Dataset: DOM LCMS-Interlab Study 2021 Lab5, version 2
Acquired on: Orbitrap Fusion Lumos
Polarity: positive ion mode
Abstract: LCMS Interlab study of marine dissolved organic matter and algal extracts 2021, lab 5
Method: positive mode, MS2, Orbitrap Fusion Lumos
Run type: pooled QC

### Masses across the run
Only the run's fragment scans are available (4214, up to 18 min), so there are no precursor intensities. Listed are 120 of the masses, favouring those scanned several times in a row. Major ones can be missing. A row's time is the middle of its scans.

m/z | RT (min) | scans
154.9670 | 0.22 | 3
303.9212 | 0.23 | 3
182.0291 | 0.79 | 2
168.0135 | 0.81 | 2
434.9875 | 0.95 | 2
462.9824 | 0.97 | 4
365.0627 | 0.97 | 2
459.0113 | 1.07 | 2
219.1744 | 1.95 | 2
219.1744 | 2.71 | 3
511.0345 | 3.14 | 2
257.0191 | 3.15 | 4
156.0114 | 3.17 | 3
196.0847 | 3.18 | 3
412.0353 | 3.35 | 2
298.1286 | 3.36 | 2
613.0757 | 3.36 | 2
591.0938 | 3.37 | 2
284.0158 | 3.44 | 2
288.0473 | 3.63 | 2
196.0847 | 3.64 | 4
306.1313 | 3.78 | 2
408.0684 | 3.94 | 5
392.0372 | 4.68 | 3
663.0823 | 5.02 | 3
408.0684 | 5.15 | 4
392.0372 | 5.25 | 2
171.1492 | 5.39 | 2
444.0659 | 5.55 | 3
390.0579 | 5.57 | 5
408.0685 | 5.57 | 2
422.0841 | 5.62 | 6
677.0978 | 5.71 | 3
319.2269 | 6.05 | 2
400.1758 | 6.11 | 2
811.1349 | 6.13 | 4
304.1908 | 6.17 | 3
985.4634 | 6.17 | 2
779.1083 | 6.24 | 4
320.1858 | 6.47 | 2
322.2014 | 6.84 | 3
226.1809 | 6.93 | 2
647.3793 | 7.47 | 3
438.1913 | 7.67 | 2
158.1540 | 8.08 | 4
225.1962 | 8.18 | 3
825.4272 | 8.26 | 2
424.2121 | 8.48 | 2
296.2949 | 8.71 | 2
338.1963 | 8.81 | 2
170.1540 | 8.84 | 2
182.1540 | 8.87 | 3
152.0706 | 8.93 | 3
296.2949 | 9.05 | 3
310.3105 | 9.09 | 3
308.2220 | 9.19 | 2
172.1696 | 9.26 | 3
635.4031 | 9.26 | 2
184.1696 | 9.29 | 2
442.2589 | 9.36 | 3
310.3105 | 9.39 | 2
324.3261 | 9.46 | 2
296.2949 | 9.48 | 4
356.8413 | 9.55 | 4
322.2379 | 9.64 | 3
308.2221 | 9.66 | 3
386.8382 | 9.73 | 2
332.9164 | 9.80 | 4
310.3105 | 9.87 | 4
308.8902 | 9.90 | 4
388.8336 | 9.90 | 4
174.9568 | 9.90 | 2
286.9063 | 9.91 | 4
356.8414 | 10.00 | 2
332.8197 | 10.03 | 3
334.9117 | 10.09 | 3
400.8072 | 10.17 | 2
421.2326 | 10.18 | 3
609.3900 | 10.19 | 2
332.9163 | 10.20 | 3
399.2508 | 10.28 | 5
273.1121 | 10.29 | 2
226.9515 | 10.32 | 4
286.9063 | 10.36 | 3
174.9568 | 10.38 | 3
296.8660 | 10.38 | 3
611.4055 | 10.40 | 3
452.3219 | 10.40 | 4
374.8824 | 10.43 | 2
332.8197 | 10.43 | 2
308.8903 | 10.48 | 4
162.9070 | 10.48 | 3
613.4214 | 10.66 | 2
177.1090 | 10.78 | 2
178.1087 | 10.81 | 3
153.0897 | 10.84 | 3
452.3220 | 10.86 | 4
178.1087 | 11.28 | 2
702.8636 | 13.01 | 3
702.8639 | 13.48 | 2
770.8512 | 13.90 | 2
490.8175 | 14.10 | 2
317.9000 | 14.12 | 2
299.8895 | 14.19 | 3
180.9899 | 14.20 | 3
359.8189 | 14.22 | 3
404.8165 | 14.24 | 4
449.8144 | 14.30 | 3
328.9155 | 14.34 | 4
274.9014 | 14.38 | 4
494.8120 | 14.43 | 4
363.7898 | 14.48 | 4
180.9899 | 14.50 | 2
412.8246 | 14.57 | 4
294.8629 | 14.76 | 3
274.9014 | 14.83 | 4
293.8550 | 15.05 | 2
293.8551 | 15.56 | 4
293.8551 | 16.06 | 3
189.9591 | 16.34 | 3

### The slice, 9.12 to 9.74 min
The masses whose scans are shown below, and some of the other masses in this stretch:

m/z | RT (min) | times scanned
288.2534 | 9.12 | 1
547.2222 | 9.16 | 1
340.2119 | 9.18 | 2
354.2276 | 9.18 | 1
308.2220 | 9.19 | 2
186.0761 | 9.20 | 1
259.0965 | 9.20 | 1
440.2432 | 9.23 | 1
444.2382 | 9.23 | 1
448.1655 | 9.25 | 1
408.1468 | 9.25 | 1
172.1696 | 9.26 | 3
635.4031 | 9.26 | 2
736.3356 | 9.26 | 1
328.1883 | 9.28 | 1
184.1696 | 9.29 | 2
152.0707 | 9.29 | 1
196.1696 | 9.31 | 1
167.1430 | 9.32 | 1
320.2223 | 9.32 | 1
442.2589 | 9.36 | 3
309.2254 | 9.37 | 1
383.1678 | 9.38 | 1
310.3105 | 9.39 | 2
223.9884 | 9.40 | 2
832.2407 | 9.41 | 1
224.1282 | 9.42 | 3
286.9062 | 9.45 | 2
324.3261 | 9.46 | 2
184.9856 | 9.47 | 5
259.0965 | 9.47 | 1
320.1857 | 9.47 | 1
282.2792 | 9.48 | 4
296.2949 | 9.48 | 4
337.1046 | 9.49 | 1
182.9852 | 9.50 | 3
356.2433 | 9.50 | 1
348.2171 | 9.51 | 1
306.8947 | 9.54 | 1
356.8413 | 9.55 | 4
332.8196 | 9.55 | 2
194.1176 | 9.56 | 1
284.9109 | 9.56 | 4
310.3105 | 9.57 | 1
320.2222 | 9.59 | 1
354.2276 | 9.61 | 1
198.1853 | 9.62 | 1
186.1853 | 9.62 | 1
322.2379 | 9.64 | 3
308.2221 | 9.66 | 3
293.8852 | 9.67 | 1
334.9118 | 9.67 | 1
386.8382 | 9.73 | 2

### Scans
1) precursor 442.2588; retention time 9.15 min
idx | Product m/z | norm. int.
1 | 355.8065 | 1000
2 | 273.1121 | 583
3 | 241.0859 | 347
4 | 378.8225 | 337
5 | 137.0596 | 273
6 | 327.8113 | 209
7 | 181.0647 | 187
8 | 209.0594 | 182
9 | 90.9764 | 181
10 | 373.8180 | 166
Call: Low-mass fragments fit 137.0596 C8H9O2+.

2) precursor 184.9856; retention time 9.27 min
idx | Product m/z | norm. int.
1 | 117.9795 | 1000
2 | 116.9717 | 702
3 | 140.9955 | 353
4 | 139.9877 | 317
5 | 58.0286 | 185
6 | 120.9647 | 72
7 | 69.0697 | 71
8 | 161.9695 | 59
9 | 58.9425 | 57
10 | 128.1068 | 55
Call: Reads as inorganic or metal-containing ion.

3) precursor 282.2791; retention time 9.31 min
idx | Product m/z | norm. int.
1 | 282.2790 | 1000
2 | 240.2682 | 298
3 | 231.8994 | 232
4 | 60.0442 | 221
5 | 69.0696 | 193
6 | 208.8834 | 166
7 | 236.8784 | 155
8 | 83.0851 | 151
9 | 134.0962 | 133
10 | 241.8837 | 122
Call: Composition C18H36NO+; not identified further.

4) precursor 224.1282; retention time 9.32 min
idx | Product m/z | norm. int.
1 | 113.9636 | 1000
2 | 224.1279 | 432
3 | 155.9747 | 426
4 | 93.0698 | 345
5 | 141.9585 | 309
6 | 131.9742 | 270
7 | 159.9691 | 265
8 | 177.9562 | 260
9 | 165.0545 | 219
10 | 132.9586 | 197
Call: Ion formula probably C12H18NO3+. This scan alone may not settle the call. Much of the strong signal is not assigned to this ion.

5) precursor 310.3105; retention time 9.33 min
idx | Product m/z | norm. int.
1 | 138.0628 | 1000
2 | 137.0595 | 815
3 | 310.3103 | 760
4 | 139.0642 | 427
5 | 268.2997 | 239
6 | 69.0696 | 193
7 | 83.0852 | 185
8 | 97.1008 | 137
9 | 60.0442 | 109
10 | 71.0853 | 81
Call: Composition C20H40NO+; not identified further. This scan alone may not settle the call. Much of the strong signal is not assigned to this ion.

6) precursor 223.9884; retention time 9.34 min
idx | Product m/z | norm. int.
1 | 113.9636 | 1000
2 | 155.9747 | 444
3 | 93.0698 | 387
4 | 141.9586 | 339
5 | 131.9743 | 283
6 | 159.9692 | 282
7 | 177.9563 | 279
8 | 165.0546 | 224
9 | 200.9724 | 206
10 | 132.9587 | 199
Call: Reads as inorganic or metal-containing ion.

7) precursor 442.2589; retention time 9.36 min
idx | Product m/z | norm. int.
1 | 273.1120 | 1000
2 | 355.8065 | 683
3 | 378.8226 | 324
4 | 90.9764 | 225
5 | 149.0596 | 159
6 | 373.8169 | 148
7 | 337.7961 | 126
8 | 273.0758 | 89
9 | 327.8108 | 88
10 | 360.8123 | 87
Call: Composition C26H36NO5+; not identified further. This scan alone may not settle the call. Much of the strong signal is not assigned to this ion.

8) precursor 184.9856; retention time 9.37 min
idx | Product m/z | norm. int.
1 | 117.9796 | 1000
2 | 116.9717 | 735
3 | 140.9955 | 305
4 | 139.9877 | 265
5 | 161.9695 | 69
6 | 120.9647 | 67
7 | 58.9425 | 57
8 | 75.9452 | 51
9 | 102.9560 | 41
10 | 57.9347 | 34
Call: Reads as inorganic or metal-containing ion.

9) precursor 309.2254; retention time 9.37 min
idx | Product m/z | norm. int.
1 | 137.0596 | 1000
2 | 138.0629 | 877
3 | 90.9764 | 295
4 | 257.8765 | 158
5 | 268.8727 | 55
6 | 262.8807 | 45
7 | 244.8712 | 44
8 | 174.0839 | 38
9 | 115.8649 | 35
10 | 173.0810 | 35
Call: Ion formula probably C18H30NO3+. What was isolated is the M+1 isotope of that ion.

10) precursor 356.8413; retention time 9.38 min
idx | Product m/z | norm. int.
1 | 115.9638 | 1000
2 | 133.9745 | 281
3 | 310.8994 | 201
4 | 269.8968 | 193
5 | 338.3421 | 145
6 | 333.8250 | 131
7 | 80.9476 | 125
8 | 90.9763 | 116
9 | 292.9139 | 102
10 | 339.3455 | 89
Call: Reads as inorganic or metal-containing ion.

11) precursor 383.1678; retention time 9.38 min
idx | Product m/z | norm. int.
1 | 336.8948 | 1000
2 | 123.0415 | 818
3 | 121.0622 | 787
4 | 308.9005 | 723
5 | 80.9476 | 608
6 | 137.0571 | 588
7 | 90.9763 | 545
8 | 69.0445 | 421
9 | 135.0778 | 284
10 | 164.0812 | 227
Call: Low-mass fragments fit 164.0812 C8H10N3O+, 69.0445 C3H5N2+.

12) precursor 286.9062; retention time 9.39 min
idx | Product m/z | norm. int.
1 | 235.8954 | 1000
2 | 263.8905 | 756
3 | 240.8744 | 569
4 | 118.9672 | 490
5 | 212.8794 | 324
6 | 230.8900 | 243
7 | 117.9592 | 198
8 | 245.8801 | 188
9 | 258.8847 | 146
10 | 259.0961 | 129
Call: Reads as inorganic or metal-containing ion.

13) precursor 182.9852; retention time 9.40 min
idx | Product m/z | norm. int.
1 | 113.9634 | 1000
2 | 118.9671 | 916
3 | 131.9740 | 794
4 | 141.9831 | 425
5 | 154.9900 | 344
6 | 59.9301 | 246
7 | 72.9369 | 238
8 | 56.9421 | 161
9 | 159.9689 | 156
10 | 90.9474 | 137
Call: Reads as inorganic or metal-containing ion.

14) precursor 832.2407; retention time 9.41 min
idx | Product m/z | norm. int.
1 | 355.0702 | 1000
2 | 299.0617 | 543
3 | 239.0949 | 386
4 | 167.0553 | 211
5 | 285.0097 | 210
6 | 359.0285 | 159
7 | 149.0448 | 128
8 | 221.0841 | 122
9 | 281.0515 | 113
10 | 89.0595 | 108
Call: Low-mass fragments fit 89.0595 C4H9O2+.

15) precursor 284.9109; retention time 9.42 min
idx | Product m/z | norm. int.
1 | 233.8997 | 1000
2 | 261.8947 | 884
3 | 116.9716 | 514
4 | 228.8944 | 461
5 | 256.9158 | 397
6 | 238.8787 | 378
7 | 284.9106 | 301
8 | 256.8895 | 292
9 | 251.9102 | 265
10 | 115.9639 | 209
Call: Reads as inorganic or metal-containing ion.

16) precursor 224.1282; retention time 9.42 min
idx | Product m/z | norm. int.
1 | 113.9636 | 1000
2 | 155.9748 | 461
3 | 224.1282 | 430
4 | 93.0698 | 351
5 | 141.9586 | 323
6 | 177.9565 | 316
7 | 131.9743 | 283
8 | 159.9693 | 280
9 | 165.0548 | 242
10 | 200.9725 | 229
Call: Ion formula probably C12H18NO3+. This scan alone may not settle the call. Much of the strong signal is not assigned to this ion.

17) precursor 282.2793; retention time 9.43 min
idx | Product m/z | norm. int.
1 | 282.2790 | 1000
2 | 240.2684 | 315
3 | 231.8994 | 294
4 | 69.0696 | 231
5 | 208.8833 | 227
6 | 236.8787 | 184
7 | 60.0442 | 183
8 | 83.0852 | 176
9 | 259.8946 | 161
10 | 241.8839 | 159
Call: Composition C18H36NO+; not identified further.

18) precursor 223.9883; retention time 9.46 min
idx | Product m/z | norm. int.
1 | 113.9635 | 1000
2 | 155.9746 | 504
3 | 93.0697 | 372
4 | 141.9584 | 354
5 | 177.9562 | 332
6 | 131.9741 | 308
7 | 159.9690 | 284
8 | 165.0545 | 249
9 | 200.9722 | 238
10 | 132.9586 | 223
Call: Reads as inorganic or metal-containing ion.

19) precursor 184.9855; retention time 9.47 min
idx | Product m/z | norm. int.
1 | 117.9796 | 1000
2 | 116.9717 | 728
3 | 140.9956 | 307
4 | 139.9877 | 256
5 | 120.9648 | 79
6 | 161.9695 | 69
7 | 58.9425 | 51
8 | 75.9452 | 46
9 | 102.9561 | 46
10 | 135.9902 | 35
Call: Reads as inorganic or metal-containing ion.

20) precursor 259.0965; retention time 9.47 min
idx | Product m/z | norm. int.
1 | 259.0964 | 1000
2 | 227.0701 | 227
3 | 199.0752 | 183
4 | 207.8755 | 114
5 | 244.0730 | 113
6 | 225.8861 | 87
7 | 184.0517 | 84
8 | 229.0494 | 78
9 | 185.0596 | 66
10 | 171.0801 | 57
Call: Ion C15H15O4+, likely [M+H]+ of C15H14O4; structure open.
Peak formulas, by exact mass: 171.0801 C12H11O+; 184.0517 C12H8O2+•; 185.0596 C12H9O2+; 199.0752 C13H11O2+; 227.0701 C14H11O3+; 229.0494 C13H9O4+; 244.0730 C14H12O4+•; 259.0964 precursor

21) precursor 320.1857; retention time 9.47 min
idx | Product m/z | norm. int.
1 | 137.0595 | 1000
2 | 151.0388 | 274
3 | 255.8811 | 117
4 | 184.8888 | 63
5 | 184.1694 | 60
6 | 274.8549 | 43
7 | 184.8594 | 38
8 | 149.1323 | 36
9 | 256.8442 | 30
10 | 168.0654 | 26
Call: Composition C18H26NO4+; not identified further.
Peak formulas, by exact mass: 137.0595 C8H9O2+; 151.0388 C8H7O3+; 184.1694 C11H22NO+

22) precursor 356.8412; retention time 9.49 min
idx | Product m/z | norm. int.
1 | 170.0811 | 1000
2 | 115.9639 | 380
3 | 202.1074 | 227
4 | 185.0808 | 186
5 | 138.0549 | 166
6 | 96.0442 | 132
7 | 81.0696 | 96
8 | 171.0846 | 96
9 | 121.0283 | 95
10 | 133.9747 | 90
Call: Reads as inorganic or metal-containing ion. This scan alone may not settle the call.

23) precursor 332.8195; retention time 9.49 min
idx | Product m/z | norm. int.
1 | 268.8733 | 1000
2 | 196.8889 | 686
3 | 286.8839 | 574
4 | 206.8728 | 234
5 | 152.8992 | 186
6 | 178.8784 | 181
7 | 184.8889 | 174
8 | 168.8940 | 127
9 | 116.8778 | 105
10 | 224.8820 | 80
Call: Reads as inorganic or metal-containing ion.

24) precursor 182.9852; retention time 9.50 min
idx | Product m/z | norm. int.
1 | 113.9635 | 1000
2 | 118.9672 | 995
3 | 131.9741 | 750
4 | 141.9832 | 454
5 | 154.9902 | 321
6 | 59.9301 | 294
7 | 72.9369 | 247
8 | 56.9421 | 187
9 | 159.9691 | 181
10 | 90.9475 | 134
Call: Reads as inorganic or metal-containing ion.

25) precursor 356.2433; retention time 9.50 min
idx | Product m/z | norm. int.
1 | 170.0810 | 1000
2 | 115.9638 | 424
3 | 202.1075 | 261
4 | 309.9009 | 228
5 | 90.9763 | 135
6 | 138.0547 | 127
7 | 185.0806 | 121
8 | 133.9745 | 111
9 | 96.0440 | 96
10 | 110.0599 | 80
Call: Ion formula probably C19H34NO5+. This ion alone may not settle the call.
Peak formulas, by exact mass: 96.0440 C5H6NO+; 110.0599 C6H8NO+; 138.0547 C7H8NO2+; 170.0810 C8H12NO3+; 185.0806 C9H13O4+; 202.1075 C9H16NO4+

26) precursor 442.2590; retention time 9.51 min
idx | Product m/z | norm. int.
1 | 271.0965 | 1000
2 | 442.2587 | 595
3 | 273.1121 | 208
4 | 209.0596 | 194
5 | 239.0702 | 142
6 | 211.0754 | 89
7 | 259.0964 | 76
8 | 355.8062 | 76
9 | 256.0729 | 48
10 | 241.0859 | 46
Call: Composition C26H36NO5+; not identified further.
Peak formulas, by exact mass: 209.0596 C14H9O2+; 211.0754 C14H11O2+; 239.0702 C15H11O3+; 241.0859 C15H13O3+; 259.0964 C15H15O4+; 271.0965 C16H15O4+; 273.1121 C16H17O4+; 442.2587 precursor

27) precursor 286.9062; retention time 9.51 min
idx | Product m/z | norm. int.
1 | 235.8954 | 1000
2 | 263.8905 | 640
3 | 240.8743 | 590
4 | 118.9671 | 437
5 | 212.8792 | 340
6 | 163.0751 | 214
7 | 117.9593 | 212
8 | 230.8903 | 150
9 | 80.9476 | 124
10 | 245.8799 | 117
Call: Reads as inorganic or metal-containing ion.

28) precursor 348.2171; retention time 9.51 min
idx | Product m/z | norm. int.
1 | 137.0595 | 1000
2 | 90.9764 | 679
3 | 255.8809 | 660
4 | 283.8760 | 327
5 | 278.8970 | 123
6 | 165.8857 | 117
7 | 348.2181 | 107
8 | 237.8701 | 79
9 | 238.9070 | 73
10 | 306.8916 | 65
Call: Ion formula probably C20H30NO4+. Much of the strong signal is not assigned to this ion.

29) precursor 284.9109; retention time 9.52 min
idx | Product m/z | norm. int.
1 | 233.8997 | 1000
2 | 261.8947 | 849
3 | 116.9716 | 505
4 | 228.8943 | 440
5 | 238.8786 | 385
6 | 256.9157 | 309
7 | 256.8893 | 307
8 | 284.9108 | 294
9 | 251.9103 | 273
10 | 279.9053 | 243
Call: Reads as inorganic or metal-containing ion.

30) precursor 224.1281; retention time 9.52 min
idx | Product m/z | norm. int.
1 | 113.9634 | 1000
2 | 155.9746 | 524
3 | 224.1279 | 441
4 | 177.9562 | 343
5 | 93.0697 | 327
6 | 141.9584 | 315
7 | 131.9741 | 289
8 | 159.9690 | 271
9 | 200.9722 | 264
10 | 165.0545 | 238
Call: Ion formula probably C12H18NO3+. This scan alone may not settle the call. Much of the strong signal is not assigned to this ion.

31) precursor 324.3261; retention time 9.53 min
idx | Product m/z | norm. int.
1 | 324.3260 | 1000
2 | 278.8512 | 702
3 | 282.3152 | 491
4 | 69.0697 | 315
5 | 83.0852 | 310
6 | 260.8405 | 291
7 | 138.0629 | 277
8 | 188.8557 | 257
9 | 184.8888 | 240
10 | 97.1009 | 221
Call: Composition C21H42NO+; not identified further.

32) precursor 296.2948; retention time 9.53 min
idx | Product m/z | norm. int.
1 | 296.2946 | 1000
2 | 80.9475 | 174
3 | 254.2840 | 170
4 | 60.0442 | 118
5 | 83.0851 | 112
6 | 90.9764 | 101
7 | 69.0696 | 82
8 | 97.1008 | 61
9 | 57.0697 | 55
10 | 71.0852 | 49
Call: Composition C19H38NO+; not identified further.
Peak formulas, by exact mass: 57.0697 C4H9+; 60.0442 C2H6NO+; 69.0696 C5H9+; 71.0852 C5H11+; 83.0851 C6H11+; 97.1008 C7H13+; 254.2840 C17H36N+; 296.2946 precursor

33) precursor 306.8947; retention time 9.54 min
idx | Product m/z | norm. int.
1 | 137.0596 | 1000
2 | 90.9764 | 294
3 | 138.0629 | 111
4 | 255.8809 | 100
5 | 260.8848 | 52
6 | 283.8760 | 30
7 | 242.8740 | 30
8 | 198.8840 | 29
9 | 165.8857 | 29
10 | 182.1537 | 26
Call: Reads as inorganic or metal-containing ion. This scan alone may not settle the call.

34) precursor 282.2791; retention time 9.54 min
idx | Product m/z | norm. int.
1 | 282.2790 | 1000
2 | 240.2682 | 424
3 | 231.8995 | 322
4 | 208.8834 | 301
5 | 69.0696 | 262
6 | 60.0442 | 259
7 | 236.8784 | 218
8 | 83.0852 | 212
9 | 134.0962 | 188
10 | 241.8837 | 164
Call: Composition C18H36NO+; not identified further.

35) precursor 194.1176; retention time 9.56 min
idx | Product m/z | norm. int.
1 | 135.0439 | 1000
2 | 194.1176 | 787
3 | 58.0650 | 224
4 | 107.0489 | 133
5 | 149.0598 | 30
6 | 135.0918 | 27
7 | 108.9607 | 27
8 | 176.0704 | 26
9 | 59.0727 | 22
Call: Ion C11H16NO2+, likely [M]+ of C11H16NO2; structure open.
Peak formulas, by exact mass: 58.0650 C3H8N+; 107.0489 C7H7O+; 135.0439 C8H7O2+; 194.1176 precursor
Ranked candidates for C11H16NO2 [M]+: (4-carboxyphenyl)methyl-trimethylazanium, C[N+](C)(C)Cc1ccc(C(=O)O)cc1 (0.57); (3-carboxyphenyl)methyl-trimethylazanium, C[N+](C)(C)Cc1cccc(C(=O)O)c1 (0.06); something else (0.37)

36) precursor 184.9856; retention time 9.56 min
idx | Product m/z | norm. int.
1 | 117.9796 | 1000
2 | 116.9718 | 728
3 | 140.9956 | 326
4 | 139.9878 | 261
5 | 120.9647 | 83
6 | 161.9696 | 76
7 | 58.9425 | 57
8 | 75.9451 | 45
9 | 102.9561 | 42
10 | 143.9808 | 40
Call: Reads as inorganic or metal-containing ion.

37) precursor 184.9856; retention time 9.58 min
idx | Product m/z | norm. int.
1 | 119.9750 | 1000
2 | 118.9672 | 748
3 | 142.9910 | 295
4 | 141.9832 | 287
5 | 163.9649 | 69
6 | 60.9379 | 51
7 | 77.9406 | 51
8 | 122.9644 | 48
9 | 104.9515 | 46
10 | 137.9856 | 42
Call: Reads as inorganic or metal-containing ion.

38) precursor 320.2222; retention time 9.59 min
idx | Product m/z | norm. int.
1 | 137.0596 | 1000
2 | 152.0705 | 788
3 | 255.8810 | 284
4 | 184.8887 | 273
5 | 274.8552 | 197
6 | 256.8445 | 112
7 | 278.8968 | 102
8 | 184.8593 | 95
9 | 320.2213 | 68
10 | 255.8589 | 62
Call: Ion C19H30NO3+, likely [M+H]+ of C19H29NO3; structure open.
Peak formulas, by exact mass: 137.0596 C8H9O2+; 152.0705 C8H10NO2+; 320.2213 precursor
Ranked candidates for C19H29NO3 [M+H]+: N-[(4-hydroxy-3-methoxyphenyl)methyl]undec-10-enamide, C=CCCCCCCCCC(=O)NCc1ccc(O)c(OC)c1 (0.12); Homocapsaicin, COc1cc(CNC(=O)CCCCCC=CC(C)C)ccc1O (0.05); something else (0.83)

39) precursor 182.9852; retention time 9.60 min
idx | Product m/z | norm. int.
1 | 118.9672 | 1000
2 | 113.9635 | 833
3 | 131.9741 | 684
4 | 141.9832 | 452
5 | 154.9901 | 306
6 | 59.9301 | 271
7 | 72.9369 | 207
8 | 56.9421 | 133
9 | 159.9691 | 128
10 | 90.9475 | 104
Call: Reads as inorganic or metal-containing ion.

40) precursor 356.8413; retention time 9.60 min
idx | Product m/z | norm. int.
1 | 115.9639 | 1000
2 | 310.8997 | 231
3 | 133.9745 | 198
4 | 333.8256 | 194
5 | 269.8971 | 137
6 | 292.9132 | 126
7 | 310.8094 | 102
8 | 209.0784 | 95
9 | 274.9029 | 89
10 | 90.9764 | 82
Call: Reads as inorganic or metal-containing ion.

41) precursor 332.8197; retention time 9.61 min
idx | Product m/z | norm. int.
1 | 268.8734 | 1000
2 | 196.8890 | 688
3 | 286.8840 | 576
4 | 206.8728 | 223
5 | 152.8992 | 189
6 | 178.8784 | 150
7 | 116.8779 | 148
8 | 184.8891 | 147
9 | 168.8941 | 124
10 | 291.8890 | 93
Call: Reads as inorganic or metal-containing ion.

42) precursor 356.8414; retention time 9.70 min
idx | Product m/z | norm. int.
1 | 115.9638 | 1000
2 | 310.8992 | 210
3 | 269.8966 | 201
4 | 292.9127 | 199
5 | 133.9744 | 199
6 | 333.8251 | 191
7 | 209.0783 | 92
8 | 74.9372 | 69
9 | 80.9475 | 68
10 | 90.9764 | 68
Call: Reads as inorganic or metal-containing ion.

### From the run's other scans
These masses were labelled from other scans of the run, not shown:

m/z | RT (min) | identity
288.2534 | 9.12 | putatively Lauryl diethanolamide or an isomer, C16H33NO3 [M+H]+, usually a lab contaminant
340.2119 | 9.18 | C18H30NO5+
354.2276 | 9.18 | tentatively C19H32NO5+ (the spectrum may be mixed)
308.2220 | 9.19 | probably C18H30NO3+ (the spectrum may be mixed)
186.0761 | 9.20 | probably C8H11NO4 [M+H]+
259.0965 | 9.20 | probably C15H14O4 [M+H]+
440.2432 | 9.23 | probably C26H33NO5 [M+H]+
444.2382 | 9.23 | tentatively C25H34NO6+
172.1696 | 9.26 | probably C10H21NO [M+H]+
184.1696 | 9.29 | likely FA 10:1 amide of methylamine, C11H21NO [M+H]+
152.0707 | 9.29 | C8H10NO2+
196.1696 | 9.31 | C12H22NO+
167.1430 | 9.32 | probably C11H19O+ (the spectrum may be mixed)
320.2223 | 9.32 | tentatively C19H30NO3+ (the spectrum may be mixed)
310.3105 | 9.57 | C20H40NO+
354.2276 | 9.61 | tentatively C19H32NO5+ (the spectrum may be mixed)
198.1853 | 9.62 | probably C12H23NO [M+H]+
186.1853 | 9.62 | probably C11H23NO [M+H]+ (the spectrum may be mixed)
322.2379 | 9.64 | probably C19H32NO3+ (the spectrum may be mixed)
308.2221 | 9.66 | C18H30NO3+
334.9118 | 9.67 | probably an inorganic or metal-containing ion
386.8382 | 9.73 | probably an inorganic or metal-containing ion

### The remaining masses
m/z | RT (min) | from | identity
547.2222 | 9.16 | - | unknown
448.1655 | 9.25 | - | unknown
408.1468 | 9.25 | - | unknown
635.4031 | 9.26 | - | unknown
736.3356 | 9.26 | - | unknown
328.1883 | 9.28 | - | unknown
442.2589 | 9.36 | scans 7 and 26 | probably C26H36NO5+ (the spectrum may be mixed)
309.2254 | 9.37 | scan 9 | perhaps an isotope peak of C18H30NO3+
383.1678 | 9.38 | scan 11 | unknown
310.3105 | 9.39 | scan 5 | probably C20H40NO+ (the spectrum may be mixed)
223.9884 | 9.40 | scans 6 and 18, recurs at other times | probably an inorganic or metal-containing ion (perhaps background, or a peak's tail)
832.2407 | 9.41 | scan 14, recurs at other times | unknown (perhaps background, or a peak's tail)
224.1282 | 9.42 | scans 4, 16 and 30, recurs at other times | tentatively C12H18NO3+ (the spectrum may be mixed) (perhaps background, or a peak's tail)
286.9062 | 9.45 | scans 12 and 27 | probably an inorganic or metal-containing ion
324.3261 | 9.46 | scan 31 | probably C21H42NO+
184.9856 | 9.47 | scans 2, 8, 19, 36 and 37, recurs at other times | probably an inorganic or metal-containing ion (perhaps background, or a peak's tail)
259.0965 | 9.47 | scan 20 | probably C15H14O4 [M+H]+
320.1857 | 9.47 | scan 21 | C18H26NO4+
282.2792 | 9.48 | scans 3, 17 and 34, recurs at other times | probably C18H36NO+ (perhaps background, or a peak's tail)
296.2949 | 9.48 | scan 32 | C19H38NO+
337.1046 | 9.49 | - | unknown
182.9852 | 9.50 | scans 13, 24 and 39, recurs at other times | probably an inorganic or metal-containing ion (perhaps background, or a peak's tail)
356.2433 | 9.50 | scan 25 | tentatively C19H34NO5+
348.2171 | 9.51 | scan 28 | tentatively C20H30NO4+ (the spectrum may be mixed)
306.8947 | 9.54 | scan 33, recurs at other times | probably an inorganic or metal-containing ion (perhaps background, or a peak's tail)
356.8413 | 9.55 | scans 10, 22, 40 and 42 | probably an inorganic or metal-containing ion
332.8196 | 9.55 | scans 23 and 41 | probably an inorganic or metal-containing ion
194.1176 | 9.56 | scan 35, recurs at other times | probably C11H16NO2 [M]+ (perhaps background, or a peak's tail)
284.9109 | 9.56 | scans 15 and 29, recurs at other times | probably an inorganic or metal-containing ion (perhaps background, or a peak's tail)
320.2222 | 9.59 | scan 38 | probably C19H29NO3 [M+H]+
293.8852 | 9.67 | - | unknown